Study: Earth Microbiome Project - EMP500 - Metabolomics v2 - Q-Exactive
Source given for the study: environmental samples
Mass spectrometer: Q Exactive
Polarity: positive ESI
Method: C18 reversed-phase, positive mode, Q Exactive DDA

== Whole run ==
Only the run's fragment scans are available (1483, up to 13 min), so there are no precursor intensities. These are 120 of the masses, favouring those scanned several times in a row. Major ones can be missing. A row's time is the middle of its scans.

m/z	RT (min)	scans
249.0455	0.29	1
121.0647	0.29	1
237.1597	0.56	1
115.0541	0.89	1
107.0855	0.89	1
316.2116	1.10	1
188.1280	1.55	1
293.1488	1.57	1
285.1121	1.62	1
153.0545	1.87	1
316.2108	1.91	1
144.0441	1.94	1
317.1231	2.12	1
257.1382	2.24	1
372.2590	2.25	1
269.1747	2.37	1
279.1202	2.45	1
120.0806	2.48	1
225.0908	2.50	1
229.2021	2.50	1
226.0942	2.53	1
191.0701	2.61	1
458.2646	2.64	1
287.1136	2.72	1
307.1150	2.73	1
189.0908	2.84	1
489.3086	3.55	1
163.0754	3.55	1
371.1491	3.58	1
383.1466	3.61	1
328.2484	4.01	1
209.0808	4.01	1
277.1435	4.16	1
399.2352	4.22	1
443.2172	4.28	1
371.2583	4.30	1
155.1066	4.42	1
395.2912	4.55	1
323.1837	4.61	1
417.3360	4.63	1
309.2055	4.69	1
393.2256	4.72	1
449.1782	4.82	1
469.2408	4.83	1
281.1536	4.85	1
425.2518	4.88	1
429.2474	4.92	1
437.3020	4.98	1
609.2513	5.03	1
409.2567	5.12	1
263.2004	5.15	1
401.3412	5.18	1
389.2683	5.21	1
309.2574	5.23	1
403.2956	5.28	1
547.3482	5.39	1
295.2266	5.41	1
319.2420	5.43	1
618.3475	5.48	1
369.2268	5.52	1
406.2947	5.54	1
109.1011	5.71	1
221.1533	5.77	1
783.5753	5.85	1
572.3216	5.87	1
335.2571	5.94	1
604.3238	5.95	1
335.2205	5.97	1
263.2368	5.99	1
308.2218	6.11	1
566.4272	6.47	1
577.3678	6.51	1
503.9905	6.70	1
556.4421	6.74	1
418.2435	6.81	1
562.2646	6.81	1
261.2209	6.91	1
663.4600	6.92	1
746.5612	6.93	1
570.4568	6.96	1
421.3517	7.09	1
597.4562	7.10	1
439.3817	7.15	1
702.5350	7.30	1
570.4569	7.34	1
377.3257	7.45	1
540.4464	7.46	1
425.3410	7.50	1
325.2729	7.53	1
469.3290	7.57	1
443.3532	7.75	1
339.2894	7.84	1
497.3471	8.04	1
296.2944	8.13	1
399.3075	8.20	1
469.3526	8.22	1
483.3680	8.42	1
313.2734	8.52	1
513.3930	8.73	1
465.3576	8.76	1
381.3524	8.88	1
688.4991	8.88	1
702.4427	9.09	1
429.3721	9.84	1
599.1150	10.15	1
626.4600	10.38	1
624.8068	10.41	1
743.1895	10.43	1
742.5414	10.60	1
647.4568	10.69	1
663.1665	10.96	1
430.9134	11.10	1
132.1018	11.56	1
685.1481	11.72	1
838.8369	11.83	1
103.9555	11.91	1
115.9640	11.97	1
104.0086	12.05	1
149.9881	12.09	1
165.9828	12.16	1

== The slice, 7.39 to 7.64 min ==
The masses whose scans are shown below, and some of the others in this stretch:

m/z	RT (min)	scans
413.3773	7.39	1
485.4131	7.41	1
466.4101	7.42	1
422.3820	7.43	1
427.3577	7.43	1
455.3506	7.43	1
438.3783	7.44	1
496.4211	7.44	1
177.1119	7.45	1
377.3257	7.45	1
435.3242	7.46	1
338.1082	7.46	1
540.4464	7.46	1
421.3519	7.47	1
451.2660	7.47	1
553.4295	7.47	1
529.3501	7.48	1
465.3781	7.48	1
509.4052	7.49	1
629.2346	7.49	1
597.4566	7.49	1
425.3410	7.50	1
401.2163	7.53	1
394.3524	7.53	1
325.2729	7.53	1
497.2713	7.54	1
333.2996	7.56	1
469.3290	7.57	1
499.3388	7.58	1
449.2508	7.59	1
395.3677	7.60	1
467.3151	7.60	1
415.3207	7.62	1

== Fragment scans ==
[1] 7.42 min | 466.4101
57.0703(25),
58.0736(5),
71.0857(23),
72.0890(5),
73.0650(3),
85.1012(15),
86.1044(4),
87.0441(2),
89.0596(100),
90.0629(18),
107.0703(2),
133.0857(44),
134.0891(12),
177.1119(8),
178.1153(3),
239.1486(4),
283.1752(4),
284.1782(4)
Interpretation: C25H56NO6+; most likely C25H52O6 as [M+NH4]+. No structure assigned. Likely class: Organooxygen compounds.
Possible structures for C25H52O6 [M+NH4]+ (probability): 0.55 CCCCCCCCCCCCCCCOCCOCCOCCOCCOCCO | 0.45 none of these

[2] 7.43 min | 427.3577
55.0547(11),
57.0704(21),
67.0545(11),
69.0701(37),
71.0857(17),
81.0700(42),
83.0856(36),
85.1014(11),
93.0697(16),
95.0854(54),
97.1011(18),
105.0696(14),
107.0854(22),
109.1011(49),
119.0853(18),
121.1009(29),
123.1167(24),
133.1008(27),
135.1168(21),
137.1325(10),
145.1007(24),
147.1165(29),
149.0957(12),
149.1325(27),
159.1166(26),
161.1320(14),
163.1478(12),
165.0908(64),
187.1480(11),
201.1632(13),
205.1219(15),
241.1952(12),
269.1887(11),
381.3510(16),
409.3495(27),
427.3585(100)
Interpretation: Best ion formula, uncertain: C29H47O2+.

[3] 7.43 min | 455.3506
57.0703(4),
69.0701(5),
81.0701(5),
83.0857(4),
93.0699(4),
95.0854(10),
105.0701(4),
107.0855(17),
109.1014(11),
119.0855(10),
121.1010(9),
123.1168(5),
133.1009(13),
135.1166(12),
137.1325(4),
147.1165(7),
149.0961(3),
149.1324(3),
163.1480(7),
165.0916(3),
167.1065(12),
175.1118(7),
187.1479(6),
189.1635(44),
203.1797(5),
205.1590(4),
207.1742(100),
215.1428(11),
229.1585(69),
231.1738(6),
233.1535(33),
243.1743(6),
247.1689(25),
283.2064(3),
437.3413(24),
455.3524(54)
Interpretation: The ion is C30H47O3+. Likely class: Prenol lipids.

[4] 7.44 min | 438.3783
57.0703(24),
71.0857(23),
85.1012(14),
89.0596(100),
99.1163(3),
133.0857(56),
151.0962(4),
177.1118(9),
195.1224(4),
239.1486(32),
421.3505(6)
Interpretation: C23H52NO6+; most likely C23H48O6 as [M+NH4]+. No structure assigned. Likely class: Organooxygen compounds.

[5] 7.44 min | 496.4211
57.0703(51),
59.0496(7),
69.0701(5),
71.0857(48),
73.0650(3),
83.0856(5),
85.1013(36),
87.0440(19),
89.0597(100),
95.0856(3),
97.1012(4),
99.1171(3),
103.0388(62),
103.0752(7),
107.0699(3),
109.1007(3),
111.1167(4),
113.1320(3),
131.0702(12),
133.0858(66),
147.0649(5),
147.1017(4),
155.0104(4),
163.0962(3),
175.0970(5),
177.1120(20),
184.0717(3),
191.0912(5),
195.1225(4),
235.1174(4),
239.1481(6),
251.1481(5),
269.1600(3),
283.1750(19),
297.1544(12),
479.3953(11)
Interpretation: C26H58NO7+; most likely C26H54O7 as [M+NH4]+. No structure assigned. Likely class: Organooxygen compounds.
Possible structures for C26H54O7 [M+NH4]+ (probability): 0.48 3,6,9,12,15,18-Hexaoxadotriacontan-1-ol, CCCCCCCCCCCCCCOCCOCCOCCOCCOCCOCCO | 0.52 none of these

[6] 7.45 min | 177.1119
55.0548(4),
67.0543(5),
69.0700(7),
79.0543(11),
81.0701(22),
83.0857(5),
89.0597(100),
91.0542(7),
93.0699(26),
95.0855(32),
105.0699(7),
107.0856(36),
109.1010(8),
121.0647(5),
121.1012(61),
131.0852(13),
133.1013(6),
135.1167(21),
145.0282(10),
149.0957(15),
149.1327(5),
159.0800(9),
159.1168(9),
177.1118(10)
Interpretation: The ion is C8H17O4+.

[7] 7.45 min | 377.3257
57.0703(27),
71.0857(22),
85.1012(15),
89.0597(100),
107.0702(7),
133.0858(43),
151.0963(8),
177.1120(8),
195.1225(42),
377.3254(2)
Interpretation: Tentatively 2-[2-[2-(2-tridecoxyethoxy)ethoxy]ethoxy]ethanol, CCCCCCCCCCCCCOCCOCCOCCOCCO or a related isomer (C21H44O5, [M+H]+). Likely class: Organooxygen compounds.

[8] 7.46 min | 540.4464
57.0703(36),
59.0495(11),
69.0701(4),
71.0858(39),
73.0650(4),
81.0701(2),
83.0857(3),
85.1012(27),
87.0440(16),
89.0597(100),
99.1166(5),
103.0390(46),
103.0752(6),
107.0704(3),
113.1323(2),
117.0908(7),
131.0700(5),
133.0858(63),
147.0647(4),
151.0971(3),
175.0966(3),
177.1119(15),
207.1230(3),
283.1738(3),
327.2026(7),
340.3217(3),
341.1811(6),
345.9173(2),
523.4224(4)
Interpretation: C28H62NO8+; most likely C28H58O8 as [M+NH4]+. No structure assigned. Likely class: Organooxygen compounds.
Possible structures for C28H58O8 [M+NH4]+ (probability): 0.48 CCCCCCCCCCCCCCOCCOCCOCCOCCOCCOCCOCCO | 0.52 none of these

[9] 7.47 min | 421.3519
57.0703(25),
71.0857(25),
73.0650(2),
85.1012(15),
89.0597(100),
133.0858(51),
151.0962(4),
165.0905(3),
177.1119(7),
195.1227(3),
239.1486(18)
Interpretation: Comes out with scan 4, and the two masses fit one molecule, C23H48O6, as [M+NH4]+ there and [M+H]+ here. The ion is then C23H49O6+.
Possible structures for C23H48O6 [M+H]+ (probability): 0.48 2-[2-[2-[2-(2-tridecoxyethoxy)ethoxy]ethoxy]ethoxy]ethanol, CCCCCCCCCCCCCOCCOCCOCCOCCOCCO | 0.52 none of these

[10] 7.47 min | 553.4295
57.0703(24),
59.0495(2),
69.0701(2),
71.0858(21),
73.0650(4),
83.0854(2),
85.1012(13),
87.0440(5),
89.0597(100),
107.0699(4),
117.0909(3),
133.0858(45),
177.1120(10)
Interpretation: The ion is C29H61O9+.

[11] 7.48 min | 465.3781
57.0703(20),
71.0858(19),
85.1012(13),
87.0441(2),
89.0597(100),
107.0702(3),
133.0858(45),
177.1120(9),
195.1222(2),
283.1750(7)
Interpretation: C25H53O7+; most likely C25H52O7 as [M+H]+. No structure assigned.

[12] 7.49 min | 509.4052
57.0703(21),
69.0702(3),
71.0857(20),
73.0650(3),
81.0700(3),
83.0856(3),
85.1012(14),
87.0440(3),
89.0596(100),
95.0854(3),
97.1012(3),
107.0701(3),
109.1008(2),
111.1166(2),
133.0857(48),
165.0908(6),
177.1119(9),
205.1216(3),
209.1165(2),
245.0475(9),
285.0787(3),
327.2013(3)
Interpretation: C27H57O8+; most likely C27H56O8 as [M+H]+. No structure assigned. Likely class: Organooxygen compounds.

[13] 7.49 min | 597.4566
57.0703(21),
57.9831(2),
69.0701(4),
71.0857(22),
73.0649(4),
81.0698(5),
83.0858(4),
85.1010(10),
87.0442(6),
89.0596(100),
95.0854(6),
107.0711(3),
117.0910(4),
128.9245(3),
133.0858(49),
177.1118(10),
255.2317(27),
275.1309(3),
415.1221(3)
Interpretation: C31H65O10+; most likely C31H64O10 as [M+H]+. No structure assigned. Likely class: Organooxygen compounds.
Possible structures for C31H64O10 [M+H]+ (probability): 0.29 CCCCCCCCCCCCCOCCOCCOCCOCCOCCOCCOCCOCCOCCO | 0.06 CC(C)CCCCCCCCCCOCCOCCOCCOCCOCCOCCOCCOCCOCCO | 0.03 CCCCCCCCCCC(C)COCCOCCOCCOCCOCCOCCOCCOCCOCCO | 0.62 none of these

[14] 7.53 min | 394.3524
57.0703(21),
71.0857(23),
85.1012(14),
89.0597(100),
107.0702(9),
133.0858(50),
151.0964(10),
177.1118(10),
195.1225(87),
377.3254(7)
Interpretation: Elutes with scan 7, and together they fit one molecule, C21H44O5, as [M+H]+ there and [M+NH4]+ here. The ion is then C21H48NO5+.

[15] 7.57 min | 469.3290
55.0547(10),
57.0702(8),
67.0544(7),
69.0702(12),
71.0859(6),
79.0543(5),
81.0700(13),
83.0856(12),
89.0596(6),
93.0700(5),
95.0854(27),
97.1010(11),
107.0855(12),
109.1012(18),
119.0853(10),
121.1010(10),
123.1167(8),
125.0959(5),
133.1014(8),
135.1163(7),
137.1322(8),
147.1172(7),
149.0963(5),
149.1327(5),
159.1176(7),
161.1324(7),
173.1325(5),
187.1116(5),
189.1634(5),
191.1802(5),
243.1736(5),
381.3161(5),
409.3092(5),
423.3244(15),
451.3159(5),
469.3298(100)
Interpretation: Formula only (level 4): C30H44O4, [M+H]+.

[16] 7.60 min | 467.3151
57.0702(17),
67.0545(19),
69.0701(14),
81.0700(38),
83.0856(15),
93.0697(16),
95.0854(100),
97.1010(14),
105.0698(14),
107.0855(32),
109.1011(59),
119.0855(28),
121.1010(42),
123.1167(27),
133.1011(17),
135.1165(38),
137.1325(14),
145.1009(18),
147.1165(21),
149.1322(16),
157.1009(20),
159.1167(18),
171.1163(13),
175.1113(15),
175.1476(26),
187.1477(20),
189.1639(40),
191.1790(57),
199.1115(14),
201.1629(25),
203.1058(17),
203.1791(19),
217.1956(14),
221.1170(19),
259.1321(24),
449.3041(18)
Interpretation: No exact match. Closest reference: enoxolone, CC1(C(=O)O)CCC2(C)CCC3(C)C(=CC(=O)C4C5(C)CCC(O)C(C)(C)C5CCC43C)C2C1 ([M+H-H2O]+ 453.3363), shifted by +13.9793 (+O -H2). 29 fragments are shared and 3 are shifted. Ion formula C30H43O4+. The link is tentative.

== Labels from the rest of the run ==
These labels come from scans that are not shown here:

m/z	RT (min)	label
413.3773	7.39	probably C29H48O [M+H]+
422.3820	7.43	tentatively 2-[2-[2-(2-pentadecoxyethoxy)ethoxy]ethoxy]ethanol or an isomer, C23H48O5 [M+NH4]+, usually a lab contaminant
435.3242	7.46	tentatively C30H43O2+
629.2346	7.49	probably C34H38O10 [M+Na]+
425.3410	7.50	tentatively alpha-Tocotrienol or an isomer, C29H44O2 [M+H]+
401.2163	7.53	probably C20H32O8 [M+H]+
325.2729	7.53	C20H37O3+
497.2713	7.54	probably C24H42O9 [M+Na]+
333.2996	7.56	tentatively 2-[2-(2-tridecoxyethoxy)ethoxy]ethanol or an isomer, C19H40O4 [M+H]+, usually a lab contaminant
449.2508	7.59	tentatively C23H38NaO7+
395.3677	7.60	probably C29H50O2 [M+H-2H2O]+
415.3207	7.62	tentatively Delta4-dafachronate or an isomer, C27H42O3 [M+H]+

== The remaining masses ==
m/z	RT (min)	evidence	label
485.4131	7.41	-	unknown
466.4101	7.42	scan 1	probably C25H52O6 [M+NH4]+
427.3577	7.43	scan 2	tentatively C29H47O2+
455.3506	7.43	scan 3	C30H47O3+
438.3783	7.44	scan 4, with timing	probably [M+NH4]+ of the molecule that gives 421.3519 (C23H48O6), in a PEG-type series, so probably a contaminant
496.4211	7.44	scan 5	probably C26H54O7 [M+NH4]+
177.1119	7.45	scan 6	C8H17O4+
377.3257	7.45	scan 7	tentatively 2-[2-[2-(2-tridecoxyethoxy)ethoxy]ethoxy]ethanol or an isomer, C21H44O5 [M+H]+, usually a lab contaminant
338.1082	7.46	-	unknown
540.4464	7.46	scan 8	probably C28H58O8 [M+NH4]+
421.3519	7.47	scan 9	probably C23H48O6 [M+H]+, in a PEG-type series, so probably a contaminant
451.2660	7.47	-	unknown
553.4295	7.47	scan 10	C29H61O9+, in a PEG-type series, so probably a contaminant
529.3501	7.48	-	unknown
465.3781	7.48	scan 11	probably C25H52O7 [M+H]+, in a PEG-type series, so probably a contaminant
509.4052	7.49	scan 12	probably C27H56O8 [M+H]+, in a PEG-type series, so probably a contaminant
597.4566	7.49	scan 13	probably C31H64O10 [M+H]+, in a PEG-type series, so probably a contaminant
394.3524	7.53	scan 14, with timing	probably [M+NH4]+ of the molecule that gives 377.3257 (C21H44O5), usually a lab contaminant
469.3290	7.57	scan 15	probably C30H44O4 [M+H]+
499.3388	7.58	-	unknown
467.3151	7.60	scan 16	C30H43O4+

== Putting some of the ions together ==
- At 7.45 min, 2 masses probably come from one molecule, tentatively 2-[2-[2-(2-tridecoxyethoxy)ethoxy]ethoxy]ethanol or an isomer (C21H44O5), usually a lab contaminant: 377.3257 [M+H]+ and 394.3524 [M+NH4]+.
- At 7.47 min, 2 masses probably come from one molecule, C23H48O6, in a PEG-type series, so probably a contaminant: 421.3519 [M+H]+ and 438.3783 [M+NH4]+.